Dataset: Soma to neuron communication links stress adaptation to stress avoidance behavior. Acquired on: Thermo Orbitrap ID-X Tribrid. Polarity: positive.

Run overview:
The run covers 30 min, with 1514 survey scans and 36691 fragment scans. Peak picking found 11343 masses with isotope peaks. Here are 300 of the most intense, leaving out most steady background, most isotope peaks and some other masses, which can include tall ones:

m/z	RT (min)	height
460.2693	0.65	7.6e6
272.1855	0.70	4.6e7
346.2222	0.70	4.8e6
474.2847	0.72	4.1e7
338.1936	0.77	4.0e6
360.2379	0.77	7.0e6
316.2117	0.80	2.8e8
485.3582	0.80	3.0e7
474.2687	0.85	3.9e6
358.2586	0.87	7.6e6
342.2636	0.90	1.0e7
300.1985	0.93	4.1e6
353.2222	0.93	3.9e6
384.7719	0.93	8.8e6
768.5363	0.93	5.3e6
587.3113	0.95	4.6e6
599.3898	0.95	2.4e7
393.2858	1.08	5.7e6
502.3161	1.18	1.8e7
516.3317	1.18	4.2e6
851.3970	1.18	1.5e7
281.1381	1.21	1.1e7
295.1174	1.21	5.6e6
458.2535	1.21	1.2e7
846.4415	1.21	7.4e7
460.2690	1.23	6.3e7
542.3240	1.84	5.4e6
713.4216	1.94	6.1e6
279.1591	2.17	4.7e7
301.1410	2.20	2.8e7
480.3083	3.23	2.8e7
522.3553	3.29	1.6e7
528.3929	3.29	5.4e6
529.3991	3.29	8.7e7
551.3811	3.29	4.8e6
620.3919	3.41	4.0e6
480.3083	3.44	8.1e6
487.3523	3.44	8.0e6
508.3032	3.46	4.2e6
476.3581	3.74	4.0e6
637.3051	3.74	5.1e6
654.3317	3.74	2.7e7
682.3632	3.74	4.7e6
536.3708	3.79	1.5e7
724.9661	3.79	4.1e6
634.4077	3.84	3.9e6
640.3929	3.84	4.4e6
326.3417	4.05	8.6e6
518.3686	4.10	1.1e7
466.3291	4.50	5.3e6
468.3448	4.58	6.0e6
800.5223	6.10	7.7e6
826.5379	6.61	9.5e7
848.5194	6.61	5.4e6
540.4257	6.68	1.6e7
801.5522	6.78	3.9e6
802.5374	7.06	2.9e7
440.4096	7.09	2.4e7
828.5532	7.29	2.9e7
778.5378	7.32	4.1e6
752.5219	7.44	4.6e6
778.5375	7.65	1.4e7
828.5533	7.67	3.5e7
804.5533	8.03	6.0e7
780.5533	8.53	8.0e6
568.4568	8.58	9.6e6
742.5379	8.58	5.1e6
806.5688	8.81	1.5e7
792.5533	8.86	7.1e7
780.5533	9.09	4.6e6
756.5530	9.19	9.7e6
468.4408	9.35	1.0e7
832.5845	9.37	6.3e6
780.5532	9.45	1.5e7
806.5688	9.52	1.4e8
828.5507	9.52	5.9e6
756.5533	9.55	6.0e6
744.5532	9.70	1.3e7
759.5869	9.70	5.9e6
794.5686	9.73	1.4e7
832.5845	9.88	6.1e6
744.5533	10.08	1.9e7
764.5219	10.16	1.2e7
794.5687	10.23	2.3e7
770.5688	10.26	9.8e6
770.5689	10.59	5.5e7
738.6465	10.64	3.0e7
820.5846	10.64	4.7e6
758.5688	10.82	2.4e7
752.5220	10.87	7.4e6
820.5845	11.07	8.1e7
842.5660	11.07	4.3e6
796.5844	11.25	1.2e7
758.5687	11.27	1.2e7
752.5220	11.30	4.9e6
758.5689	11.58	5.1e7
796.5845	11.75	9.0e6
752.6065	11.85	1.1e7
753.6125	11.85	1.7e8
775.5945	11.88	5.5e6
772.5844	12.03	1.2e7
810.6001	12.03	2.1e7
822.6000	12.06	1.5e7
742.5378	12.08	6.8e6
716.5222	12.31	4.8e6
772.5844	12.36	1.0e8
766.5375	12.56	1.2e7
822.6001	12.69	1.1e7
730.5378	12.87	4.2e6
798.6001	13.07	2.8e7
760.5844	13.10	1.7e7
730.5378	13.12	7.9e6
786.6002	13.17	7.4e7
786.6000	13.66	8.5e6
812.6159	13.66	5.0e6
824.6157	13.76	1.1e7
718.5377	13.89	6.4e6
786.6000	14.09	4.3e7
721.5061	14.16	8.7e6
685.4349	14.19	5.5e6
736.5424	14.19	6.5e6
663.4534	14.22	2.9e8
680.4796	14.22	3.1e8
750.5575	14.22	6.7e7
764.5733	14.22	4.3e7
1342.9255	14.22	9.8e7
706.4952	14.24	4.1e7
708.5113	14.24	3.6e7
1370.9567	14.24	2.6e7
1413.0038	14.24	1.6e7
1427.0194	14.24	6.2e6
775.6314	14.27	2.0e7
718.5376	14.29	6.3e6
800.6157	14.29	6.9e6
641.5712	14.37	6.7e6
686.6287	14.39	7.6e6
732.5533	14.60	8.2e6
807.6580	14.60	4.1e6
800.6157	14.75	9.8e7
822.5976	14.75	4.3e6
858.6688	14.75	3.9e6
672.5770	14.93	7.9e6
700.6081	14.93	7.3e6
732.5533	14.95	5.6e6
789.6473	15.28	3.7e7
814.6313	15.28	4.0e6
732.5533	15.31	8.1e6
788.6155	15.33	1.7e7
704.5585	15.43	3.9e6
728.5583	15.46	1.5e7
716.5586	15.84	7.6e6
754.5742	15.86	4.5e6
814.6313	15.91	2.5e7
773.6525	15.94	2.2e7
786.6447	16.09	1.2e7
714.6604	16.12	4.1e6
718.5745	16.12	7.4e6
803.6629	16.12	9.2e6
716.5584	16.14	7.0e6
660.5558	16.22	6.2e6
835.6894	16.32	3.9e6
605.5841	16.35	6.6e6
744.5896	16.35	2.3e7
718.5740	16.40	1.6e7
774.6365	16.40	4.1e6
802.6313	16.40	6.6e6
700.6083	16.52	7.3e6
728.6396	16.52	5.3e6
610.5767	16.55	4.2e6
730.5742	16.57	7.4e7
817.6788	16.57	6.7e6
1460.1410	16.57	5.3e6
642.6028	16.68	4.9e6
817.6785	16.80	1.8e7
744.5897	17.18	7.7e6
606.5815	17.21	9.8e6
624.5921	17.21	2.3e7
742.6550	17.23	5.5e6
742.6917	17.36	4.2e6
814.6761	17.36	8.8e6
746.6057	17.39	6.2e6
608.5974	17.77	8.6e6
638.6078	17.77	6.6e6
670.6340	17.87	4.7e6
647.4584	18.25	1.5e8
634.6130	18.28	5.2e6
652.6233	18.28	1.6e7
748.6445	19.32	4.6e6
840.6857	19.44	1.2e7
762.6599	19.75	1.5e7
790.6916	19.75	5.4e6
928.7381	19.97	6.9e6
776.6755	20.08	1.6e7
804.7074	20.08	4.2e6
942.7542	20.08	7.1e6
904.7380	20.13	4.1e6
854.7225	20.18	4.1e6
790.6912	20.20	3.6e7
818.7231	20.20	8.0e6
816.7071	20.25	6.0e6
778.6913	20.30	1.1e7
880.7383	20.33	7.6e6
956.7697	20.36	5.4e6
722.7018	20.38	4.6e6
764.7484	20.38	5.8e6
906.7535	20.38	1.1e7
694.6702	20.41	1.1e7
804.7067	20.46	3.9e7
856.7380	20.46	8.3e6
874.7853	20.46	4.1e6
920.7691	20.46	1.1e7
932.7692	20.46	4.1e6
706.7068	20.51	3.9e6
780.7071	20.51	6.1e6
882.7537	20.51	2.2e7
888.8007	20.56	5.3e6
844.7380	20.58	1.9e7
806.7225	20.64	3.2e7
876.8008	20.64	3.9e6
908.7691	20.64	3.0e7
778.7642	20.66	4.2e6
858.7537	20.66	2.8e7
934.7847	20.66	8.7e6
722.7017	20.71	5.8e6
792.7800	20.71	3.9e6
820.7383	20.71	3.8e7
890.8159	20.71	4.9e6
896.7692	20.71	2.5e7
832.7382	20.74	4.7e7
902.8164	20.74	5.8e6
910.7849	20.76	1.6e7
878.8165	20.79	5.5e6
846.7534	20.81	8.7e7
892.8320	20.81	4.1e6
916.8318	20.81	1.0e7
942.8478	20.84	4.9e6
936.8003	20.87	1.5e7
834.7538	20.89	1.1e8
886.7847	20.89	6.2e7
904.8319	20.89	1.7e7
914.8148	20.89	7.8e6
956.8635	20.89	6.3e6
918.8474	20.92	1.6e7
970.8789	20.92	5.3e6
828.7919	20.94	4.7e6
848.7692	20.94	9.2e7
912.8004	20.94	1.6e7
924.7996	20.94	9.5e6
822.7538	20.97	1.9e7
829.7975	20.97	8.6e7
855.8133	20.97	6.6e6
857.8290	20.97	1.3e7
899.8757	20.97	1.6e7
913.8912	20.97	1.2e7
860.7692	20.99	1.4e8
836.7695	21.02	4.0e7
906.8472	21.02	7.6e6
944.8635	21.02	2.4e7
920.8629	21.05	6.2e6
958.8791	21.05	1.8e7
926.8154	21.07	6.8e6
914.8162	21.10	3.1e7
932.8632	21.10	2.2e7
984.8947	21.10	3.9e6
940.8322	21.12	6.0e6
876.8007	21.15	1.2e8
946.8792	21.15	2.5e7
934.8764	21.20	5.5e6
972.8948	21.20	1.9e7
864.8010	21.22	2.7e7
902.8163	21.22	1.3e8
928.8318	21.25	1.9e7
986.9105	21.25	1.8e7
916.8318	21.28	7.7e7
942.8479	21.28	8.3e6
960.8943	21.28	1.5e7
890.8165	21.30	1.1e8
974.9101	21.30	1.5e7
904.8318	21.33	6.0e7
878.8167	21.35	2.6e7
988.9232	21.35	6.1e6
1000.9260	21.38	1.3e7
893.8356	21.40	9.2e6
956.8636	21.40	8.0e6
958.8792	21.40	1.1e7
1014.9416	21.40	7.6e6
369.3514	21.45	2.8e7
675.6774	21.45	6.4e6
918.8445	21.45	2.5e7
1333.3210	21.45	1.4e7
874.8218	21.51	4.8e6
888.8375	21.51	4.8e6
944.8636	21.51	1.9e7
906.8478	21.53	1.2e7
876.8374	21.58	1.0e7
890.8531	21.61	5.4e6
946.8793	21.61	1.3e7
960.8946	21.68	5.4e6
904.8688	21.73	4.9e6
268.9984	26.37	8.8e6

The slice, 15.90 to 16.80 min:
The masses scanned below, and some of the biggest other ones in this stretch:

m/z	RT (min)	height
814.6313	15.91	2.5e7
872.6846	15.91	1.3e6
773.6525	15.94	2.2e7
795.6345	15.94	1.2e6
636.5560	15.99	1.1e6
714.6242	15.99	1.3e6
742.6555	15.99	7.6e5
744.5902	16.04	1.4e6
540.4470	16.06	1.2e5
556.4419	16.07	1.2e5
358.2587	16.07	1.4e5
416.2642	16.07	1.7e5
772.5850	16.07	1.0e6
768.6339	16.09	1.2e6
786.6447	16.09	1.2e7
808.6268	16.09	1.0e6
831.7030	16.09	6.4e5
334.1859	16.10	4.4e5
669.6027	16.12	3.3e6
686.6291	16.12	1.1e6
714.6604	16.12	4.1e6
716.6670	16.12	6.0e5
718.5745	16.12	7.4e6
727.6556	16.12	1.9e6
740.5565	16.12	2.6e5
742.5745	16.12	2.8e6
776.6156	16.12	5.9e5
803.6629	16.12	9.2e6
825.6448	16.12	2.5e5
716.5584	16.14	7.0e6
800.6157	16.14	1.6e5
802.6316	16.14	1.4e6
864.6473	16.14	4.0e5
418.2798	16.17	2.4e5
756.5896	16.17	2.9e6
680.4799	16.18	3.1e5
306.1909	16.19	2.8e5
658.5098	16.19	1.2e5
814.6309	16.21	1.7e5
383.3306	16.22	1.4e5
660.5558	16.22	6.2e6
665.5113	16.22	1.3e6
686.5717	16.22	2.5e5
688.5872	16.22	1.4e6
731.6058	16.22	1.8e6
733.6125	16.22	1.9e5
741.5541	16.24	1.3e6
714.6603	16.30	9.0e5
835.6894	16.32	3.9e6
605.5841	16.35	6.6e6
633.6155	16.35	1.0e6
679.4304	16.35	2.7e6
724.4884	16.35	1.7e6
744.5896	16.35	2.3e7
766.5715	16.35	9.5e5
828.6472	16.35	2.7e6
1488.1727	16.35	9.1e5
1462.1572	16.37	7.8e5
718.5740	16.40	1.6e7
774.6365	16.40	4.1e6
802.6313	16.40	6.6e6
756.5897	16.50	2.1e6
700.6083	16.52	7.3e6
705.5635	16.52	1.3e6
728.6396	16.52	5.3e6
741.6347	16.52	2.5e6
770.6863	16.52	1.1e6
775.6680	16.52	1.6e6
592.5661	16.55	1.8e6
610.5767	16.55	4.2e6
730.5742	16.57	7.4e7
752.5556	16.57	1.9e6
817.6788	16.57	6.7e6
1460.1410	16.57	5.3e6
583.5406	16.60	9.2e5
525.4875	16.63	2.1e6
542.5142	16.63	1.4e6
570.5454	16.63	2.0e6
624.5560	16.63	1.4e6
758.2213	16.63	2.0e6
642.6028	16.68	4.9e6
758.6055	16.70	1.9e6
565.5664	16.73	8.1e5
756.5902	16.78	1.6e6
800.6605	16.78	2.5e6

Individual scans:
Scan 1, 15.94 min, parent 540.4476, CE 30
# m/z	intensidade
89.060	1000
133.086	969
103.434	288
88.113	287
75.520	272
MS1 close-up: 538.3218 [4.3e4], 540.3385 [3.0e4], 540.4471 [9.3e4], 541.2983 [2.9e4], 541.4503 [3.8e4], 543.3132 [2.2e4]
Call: Composition C28H62NO8+; not identified further. This scan alone may not settle the call.

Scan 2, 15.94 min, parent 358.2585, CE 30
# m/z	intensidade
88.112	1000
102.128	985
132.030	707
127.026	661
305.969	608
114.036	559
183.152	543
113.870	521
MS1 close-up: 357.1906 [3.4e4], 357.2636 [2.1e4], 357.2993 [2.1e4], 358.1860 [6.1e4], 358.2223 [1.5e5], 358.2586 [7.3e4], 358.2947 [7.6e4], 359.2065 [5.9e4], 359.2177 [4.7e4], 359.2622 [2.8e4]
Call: Best ion formula, uncertain: C19H36NO5+. This scan alone may not settle the call. The spectrum may be mixed.
Peaks:
- 88.112 = C5H14N+
- 102.128 = C6H16N+
- 127.026 = C5H5NO3+•
- 132.030 = C4H6NO4+

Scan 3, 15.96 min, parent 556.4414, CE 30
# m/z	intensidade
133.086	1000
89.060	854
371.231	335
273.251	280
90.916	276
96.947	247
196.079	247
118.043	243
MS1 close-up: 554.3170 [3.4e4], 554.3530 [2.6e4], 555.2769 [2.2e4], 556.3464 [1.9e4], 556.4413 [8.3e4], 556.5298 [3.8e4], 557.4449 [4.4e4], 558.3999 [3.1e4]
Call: [M+NH4]+ of C28H58O9; a weak lead is Octaethylene glycol monododecyl ether, CCCCCCCCCCCCOCCOCCOCCOCCOCCOCCOCCOCCO or something close to it. This scan alone may not settle the call.
Peaks:
- 89.060 = C4H9O2+
- 133.086 = C6H13O3+

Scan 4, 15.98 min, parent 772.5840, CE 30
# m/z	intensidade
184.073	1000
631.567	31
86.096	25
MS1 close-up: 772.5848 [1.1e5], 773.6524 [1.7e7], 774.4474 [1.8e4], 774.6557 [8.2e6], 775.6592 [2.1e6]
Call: Best ion formula, uncertain: C43H83NO8P+.
Peaks:
- 184.073 = C5H15NO4P+

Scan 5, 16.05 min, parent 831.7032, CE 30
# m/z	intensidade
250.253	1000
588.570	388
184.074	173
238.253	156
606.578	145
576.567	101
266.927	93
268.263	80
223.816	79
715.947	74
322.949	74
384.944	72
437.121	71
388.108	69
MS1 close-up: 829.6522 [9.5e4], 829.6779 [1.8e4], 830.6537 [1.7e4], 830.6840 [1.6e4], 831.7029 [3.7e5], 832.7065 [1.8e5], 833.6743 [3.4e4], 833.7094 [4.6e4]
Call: Probably HexCer 41:1;O3, C47H91NO9, as [M+NH4]+.
Peaks:
- 238.253 = C16H32N+
- 250.253 = C17H32N+
- 268.263 = C17H34NO+

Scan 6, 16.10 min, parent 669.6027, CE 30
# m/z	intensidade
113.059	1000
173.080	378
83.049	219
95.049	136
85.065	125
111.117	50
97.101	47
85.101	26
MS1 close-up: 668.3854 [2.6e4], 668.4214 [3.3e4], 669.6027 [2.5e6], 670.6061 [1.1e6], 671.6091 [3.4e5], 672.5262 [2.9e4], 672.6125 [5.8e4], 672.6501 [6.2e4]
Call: C41H81O6+; most likely C41H80O6 as [M+H]+. No structure assigned.
Peaks:
- 83.049 = C5H7O+
- 85.065 = C5H9O+
- 95.049 = C6H7O+
- 97.101 = C7H13+
- 111.117 = C8H15+
- 113.059 = C6H9O2+
- 173.080 = C8H13O4+

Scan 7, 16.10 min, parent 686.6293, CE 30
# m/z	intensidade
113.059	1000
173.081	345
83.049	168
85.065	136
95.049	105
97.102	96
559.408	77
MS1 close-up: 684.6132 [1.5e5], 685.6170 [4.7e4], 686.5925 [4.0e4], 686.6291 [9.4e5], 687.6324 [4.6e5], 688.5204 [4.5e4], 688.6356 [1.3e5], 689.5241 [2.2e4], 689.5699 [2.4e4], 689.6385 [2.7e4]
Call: Comes out with scan 6, and together they fit one molecule, C41H80O6, as [M+H]+ there and [M+NH4]+ here. The ion is then C41H84NO6+.
Peaks:
- 83.049 = C5H7O+
- 85.065 = C5H9O+
- 95.049 = C6H7O+
- 97.102 = C7H13+
- 113.059 = C6H9O2+
- 173.081 = C8H13O4+

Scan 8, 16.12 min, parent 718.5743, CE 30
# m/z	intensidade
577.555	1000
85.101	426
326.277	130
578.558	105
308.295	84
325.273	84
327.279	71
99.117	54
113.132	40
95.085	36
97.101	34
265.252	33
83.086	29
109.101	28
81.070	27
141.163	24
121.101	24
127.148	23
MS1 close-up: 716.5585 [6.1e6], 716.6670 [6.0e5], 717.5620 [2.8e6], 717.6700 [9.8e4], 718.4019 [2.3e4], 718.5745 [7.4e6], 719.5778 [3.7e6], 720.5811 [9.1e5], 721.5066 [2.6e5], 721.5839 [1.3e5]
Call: Composition C40H81NO7P+; not identified further.
Peaks:
- 85.101 = C6H13+
- 99.117 = C7H15+
- 113.132 = C8H17+
- 308.295 = C20H38NO+
- 325.273 = C20H37O3+
- 577.555 = C38H73O3+

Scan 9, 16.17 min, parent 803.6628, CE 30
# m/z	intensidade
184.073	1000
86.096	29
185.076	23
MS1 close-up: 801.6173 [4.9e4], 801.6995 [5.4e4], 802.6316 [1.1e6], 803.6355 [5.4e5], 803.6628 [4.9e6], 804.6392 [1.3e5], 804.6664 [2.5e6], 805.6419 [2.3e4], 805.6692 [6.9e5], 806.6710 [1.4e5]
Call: Best ion formula, uncertain: C45H92N2O7P+.
Peaks:
- 184.073 = C5H15NO4P+

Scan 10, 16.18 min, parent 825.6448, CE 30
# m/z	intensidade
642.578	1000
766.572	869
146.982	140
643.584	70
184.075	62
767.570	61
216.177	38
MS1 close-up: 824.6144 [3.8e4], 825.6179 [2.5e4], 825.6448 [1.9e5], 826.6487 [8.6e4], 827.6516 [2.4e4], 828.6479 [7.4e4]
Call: Lipid SM 40:1;O3 (C45H91N2O7P, [M+Na]+); chains and positions are not fixed.
Peaks:
- 146.982 = C2H5NaO4P+
- 642.578 = C40H77NNaO3+
- 766.572 = C42H82NNaO7P+

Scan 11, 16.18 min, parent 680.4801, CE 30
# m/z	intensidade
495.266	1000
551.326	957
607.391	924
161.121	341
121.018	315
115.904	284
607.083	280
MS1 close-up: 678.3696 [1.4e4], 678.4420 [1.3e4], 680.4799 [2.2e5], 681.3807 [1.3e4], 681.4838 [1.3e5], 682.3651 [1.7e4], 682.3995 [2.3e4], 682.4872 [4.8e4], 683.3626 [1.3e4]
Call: [M+NH4]+ of C42H63O4P; a weak lead is Tris(2,4-di-tert-butylphenyl)phosphate, CC(C)(C)c1ccc(OP(=O)(Oc2ccc(C(C)(C)C)cc2C(C)(C)C)Oc2ccc(C(C)(C)C)cc2C(C)(C)C)c(C(C)(C)C)c1 or something close to it. This scan alone may not settle the call.
Peaks:
- 495.266 = C30H40O4P+
- 551.326 = C34H48O4P+
- 607.391 = C38H56O4P+
Chance of each structure for C42H63O4P [M+NH4]+:
- 24% Tris(2,4-di-tert-butylphenyl)phosphate, CC(C)(C)c1ccc(OP(=O)(Oc2ccc(C(C)(C)C)cc2C(C)(C)C)Oc2ccc(C(C)(C)C)cc2C(C)(C)C)c(C(C)(C)C)c1
- 76% other

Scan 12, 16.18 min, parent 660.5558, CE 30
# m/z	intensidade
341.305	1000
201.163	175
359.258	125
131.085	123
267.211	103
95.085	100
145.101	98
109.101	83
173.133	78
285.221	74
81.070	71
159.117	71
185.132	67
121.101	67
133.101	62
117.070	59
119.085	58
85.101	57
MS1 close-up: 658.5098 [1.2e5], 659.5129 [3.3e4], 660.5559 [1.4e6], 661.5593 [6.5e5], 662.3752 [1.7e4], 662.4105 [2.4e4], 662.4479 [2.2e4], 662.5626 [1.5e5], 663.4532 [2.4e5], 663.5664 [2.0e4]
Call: Lipid: DG 18:0_20:5 (C41H70O5, [M+NH4]+).
Peaks:
- 81.070 = C6H9+
- 85.101 = C6H13+
- 95.085 = C7H11+
- 109.101 = C8H13+
- 117.070 = C9H9+
- 119.085 = C9H11+
- 121.101 = C9H13+
- 131.085 = C10H11+
- 133.101 = C10H13+
- 145.101 = C11H13+
- 159.117 = C12H15+
- 173.133 = C13H17+
- 185.132 = C14H17+
- 201.163 = C15H21+
- 267.211 = C20H27+
- 285.221 = C20H29O+
- 341.305 = C21H41O3+
- 359.258 = C23H35O3+

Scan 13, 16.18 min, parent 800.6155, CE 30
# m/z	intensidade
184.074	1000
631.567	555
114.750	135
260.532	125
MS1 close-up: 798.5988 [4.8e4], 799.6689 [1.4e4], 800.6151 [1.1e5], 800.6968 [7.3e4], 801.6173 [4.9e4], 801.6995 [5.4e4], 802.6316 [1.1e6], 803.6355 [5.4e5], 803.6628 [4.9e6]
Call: C45H87NO8P+; most likely C45H86NO8P as [M+H]+. No structure assigned. Class: Glycerophospholipids.
Peaks:
- 184.074 = C5H15NO4P+
- 631.567 = C44H73NO+•

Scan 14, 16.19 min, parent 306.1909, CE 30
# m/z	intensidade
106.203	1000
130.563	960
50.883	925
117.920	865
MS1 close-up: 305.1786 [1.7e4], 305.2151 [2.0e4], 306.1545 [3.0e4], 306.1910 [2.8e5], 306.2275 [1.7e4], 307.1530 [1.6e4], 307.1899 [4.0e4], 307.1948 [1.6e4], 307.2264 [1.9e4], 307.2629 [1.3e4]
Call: Best ion formula, uncertain: C14H28NO6+. This ion alone may not settle the call. Much of the strong signal is not assigned to this ion.

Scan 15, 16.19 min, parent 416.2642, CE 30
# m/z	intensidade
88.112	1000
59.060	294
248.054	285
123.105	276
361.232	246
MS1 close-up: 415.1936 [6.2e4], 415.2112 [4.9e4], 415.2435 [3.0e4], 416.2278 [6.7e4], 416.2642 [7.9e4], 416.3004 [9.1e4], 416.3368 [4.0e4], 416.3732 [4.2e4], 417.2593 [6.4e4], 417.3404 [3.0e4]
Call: By mass alone: 88.112 C5H14N+, 59.060 C2H7N2+. The spectrum may be mixed.

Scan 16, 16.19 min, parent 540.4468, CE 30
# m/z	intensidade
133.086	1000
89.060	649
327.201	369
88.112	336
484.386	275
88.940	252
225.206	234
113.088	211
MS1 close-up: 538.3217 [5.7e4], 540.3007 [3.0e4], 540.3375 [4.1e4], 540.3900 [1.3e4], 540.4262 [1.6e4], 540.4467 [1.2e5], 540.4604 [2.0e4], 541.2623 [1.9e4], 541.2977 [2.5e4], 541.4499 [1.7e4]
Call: Best ion formula, uncertain: C28H62NO8+.
Peaks:
- 327.201 = C14H31O8+

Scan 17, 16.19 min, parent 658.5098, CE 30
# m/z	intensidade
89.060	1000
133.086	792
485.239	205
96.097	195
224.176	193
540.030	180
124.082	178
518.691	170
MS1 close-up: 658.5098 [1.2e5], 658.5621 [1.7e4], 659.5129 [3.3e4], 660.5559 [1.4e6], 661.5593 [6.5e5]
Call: Best ion formula, uncertain: C33H72NO11+.
Peaks:
- 89.060 = C4H9O2+
- 133.086 = C6H13O3+
Chance of each structure for C33H68O11 [M+NH4]+:
- 16% C13-Alcohol-10-ethoxylate, CCCCCCCCCCCCCOCCOCCOCCOCCOCCOCCOCCOCCOCCOCCO
- 84% other

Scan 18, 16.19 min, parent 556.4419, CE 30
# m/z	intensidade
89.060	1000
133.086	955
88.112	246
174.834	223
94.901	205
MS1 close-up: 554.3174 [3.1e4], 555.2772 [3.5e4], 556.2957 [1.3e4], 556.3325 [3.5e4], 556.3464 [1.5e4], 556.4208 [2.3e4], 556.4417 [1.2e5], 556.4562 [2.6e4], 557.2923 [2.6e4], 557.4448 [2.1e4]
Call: Best ion formula, uncertain: C28H62NO9+. Class: Organooxygen compounds.
Peaks:
- 89.060 = C4H9O2+
- 133.086 = C6H13O3+

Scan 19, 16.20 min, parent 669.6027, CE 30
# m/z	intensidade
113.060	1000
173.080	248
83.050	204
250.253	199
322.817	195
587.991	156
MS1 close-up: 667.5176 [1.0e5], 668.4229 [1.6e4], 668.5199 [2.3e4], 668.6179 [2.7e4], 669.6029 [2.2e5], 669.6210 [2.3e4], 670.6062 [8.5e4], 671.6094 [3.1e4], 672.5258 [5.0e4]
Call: C41H81O6+; most likely C41H80O6 as [M+H]+. No structure assigned. This scan alone may not settle the call.
Peaks:
- 83.050 = C5H7O+
- 113.060 = C6H9O2+
- 173.080 = C8H13O4+

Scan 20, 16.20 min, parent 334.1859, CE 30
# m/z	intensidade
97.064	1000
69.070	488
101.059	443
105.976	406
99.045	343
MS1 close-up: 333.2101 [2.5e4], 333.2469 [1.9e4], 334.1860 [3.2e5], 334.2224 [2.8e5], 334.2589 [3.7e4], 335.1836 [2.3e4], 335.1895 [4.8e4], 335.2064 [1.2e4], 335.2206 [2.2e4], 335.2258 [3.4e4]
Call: Best ion formula, uncertain: C15H28NO7+.
Peaks:
- 69.070 = C5H9+
- 97.064 = C6H9O+
- 99.045 = C5H7O2+
- 101.059 = C5H9O2+
- 105.976 = CNO5+

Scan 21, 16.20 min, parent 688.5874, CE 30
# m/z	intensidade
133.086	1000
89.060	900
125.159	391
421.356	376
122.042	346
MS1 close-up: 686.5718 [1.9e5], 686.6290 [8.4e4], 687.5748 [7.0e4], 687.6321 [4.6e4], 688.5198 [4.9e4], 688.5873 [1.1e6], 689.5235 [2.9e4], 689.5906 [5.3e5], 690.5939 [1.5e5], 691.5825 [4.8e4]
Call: Composition C43H78NO5+; not identified further. This scan alone may not settle the call.

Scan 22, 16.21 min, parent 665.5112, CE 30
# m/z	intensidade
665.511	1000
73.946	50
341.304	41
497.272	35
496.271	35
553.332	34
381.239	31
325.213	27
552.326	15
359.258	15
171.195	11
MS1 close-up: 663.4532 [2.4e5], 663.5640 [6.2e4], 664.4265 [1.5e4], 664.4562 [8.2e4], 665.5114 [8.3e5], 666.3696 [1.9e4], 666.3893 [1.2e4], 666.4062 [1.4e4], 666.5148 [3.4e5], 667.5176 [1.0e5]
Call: Appears at about the same time as scan 12, and together they fit one molecule, C41H70O5, as [M+NH4]+ there and [M+Na]+ here. So this ion is probably C41H70NaO5+.

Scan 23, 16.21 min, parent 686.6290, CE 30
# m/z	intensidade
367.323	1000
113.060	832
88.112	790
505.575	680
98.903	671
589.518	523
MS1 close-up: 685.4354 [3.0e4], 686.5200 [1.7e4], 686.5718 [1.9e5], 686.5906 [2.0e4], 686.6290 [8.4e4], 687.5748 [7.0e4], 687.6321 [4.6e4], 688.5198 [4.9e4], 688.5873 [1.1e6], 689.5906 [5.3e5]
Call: Appears at about the same time as scan 6, and together they fit one molecule, C41H80O6, as [M+H]+ there and [M+NH4]+ here. The ion is then C41H84NO6+.
Peaks:
- 113.060 = C6H9O2+
- 367.323 = C26H41N+•

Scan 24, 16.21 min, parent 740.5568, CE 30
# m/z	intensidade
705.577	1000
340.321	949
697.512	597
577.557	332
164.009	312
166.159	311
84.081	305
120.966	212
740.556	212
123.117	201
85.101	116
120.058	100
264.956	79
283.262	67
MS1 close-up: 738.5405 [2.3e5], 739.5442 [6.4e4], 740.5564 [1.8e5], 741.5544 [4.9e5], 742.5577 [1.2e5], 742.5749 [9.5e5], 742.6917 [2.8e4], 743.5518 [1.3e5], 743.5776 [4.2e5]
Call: By mass alone: 123.117 C9H15+, 85.101 C6H13+, 84.081 C5H10N+. Commonly read as 84.081 (lysine or pipecolate immonium), though other structures fit.

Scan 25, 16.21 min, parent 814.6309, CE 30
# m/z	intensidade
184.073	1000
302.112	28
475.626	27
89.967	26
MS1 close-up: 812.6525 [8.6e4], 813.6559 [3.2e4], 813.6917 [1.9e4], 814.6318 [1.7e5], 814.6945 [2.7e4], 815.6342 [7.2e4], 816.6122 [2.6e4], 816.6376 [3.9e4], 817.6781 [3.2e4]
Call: C46H89NO8P+; most likely C46H88NO8P as [M+H]+. No structure assigned. Class: Glycerophospholipids.
Peaks:
- 184.073 = C5H15NO4P+

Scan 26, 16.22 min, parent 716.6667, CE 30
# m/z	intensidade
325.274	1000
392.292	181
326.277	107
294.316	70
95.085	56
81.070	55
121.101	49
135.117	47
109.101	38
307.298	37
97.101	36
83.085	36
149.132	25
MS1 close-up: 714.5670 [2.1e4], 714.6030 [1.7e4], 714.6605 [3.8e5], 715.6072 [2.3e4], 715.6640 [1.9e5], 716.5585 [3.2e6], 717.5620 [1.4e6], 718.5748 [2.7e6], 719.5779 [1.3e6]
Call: By mass alone: 95.085 C7H11+, 81.070 C6H9+. Ranked ion formulas (unconfirmed): C45H86N3O3+ 0.35. The spectrum may be mixed.

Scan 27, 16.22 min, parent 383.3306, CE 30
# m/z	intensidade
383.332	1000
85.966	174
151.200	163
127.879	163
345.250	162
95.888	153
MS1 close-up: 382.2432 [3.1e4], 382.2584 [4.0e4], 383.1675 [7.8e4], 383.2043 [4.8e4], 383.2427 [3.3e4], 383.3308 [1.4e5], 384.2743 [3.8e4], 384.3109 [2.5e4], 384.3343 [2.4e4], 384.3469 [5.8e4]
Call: Best ion formula, uncertain: C27H43O+. This scan alone may not settle the call. The spectrum may be mixed.

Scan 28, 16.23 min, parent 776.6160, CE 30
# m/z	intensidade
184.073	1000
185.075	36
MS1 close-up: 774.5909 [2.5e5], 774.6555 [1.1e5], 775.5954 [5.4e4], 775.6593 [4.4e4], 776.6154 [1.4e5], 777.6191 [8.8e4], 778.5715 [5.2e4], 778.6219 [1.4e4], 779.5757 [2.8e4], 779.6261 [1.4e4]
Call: Lipid PC 35:0 (C43H86NO8P, [M+H]+); chains and positions are not fixed.
Peaks:
- 184.073 = C5H15NO4P+

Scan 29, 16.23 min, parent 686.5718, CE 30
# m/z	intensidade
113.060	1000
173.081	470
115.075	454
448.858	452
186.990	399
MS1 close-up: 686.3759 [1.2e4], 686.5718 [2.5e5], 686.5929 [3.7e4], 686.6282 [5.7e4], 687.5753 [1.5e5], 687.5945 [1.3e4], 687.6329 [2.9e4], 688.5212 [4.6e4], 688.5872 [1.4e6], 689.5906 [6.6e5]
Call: Best ion formula, uncertain: C43H76NO5+.
Peaks:
- 113.060 = C6H9O2+
- 115.075 = C6H11O2+
- 173.081 = C8H13O4+

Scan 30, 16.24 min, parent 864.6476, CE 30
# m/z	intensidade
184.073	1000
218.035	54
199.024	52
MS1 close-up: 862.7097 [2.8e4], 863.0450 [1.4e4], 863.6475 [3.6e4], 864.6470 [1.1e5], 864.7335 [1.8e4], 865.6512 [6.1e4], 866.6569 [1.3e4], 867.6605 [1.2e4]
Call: C50H91NO8P+; most likely C50H90NO8P as [M+H]+. No structure assigned. Class: Glycerophospholipids.
Peaks:
- 184.073 = C5H15NO4P+

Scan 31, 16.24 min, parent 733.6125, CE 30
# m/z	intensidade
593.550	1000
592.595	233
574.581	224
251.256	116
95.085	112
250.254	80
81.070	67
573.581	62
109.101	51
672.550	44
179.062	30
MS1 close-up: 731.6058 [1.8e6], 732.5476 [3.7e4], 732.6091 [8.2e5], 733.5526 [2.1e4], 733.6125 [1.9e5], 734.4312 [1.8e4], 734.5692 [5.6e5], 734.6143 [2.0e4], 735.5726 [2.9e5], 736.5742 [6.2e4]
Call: Best ion formula, uncertain: C41H84N2O6P+. The selected precursor is its M+2 isotope peak.

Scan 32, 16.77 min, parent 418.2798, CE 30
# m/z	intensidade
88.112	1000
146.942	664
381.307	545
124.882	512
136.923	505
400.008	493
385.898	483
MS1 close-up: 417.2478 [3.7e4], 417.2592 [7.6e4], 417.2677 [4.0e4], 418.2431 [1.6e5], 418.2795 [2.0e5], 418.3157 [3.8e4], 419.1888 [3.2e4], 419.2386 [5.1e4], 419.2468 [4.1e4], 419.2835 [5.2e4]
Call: Best ion formula, uncertain: C21H40NO7+. This ion alone may not settle the call. Much of the strong signal is not assigned to this ion. The spectrum may be mixed.

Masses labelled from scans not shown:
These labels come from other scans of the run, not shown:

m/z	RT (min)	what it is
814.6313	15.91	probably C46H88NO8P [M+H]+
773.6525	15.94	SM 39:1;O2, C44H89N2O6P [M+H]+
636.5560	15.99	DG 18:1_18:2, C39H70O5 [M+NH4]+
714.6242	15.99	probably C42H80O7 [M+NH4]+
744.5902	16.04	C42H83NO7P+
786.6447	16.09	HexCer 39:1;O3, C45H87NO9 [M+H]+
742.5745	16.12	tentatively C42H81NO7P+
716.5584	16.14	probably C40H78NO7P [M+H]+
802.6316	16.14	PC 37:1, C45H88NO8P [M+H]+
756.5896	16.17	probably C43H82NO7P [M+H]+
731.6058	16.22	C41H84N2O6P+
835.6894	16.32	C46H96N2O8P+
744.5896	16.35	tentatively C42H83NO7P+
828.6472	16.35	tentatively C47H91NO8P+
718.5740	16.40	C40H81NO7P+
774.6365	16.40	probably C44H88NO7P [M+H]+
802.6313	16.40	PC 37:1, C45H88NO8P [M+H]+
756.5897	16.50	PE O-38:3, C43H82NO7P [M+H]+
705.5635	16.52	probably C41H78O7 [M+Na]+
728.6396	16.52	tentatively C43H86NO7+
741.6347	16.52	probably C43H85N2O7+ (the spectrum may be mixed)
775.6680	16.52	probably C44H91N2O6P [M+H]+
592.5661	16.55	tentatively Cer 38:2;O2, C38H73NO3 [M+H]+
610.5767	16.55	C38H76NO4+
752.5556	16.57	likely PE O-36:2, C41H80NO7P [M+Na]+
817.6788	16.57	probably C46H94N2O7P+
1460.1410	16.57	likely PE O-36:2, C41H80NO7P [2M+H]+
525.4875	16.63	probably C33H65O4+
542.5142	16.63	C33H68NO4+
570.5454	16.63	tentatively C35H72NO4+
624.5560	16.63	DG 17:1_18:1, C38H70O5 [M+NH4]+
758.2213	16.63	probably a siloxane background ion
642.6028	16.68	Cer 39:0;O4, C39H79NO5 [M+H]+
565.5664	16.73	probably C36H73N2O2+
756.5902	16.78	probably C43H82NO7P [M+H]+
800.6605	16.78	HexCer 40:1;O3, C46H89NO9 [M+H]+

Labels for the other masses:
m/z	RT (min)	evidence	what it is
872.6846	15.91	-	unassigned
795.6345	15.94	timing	probably [M+Na]+ of the molecule that gives 773.6525 (SM 39:1;O2)
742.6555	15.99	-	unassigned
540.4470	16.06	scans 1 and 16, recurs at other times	probably C28H62NO8+ (perhaps background, or a peak's tail)
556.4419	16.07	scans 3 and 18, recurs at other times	tentatively Octaethylene glycol monododecyl ether or an isomer, C28H58O9 [M+NH4]+, usually a lab contaminant (perhaps background, or a peak's tail)
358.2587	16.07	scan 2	tentatively C19H36NO5+ (the spectrum may be mixed)
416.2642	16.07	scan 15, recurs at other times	unassigned (perhaps background, or a peak's tail)
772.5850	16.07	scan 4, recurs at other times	tentatively C43H83NO8P+ (perhaps background, or a peak's tail)
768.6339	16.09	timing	probably [M+H-H2O]+ of the molecule that gives 786.6447 (HexCer 39:1;O3)
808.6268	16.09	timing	probably [M+Na]+ of the molecule that gives 786.6447 (HexCer 39:1;O3)
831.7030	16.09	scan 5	likely HexCer 41:1;O3, C47H91NO9 [M+NH4]+
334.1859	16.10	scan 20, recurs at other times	tentatively C15H28NO7+ (perhaps background, or a peak's tail)
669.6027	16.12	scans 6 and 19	probably C41H80O6 [M+H]+
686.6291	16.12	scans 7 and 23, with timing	probably [M+NH4]+ of the molecule that gives 669.6027 (C41H80O6)
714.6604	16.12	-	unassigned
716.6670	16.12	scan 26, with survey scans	probably an isotope peak of 714.6604
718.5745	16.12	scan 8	C40H81NO7P+
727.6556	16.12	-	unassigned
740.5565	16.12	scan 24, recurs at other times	unassigned (perhaps background, or a peak's tail)
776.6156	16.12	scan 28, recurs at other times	PC 35:0, C43H86NO8P [M+H]+ (perhaps background, or a peak's tail)
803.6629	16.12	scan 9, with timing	probably [M+H]+ of the molecule that gives 825.6448 (SM 40:1;O3)
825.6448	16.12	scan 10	SM 40:1;O3, C45H91N2O7P [M+Na]+
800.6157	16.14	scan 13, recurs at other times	probably C45H86NO8P [M+H]+ (perhaps background, or a peak's tail)
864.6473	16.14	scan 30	probably C50H90NO8P [M+H]+
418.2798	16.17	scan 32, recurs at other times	tentatively C21H40NO7+ (the spectrum may be mixed) (perhaps background, or a peak's tail)
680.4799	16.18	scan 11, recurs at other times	tentatively Tris(2,4-di-tert-butylphenyl)phosphate or an isomer, C42H63O4P [M+NH4]+, usually a lab contaminant (perhaps background, or a peak's tail)
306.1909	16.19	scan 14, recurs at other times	tentatively C14H28NO6+ (the spectrum may be mixed) (perhaps background, or a peak's tail)
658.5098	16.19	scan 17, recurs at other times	tentatively C33H72NO11+ (perhaps background, or a peak's tail)
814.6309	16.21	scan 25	probably C46H88NO8P [M+H]+
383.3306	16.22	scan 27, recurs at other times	tentatively C27H43O+ (the spectrum may be mixed) (perhaps background, or a peak's tail)
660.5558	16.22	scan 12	DG 18:0_20:5, C41H70O5 [M+NH4]+
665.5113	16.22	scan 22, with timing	probably [M+Na]+ of the molecule that gives 660.5558 (DG 18:0_20:5)
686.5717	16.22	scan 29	tentatively C43H76NO5+
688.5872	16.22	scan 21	probably C43H78NO5+
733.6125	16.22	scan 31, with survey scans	probably an isotope peak of 731.6058
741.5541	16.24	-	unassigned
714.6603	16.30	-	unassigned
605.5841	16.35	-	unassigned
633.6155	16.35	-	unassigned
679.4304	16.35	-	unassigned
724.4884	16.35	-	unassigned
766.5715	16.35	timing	probably [M+Na]+ of the molecule that gives 744.5896 (tentatively C42H82NO7P)
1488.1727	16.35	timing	probably [2M+H]+ of the molecule that gives 744.5896 (tentatively C42H82NO7P)
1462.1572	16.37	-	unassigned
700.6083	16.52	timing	probably [M+NH4]+ of the molecule that gives 705.5635 (C41H78O7)
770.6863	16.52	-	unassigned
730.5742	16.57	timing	probably [M+H]+ of the molecule that gives 752.5556 (likely PE O-36:2)
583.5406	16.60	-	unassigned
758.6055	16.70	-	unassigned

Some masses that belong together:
- At 15.94 min, 2 masses probably come from one molecule, SM 39:1;O2 (C44H89N2O6P): 773.6525 [M+H]+ and 795.6345 [M+Na]+.
- At 16.09 min, 3 masses probably come from one molecule, HexCer 39:1;O3 (C45H87NO9): 786.6447 [M+H]+, 808.6268 [M+Na]+ and 768.6339 [M+H-H2O]+.
- At 16.12 min, 2 masses probably come from one molecule, SM 40:1;O3 (C45H91N2O7P): 825.6448 [M+Na]+ and 803.6629 [M+H]+.
- At 16.12 min, 2 masses probably come from one molecule, C41H80O6: 669.6027 [M+H]+ and 686.6291 [M+NH4]+.
- At 16.22 min, 2 masses probably come from one molecule, DG 18:0_20:5 (C41H70O5): 660.5558 [M+NH4]+ and 665.5113 [M+Na]+.
- At 16.35 min, 3 masses probably come from one molecule, C42H82NO7P: 744.5896 [M+H]+, 766.5715 [M+Na]+ and 1488.1727 [2M+H]+.
- At 16.52 min, 2 masses probably come from one molecule, C41H78O7: 705.5635 [M+Na]+ and 700.6083 [M+NH4]+.
- At 16.57 min, 2 masses probably come from one molecule, likely PE O-36:2 (C41H80NO7P): 752.5556 [M+Na]+ and 730.5742 [M+H]+.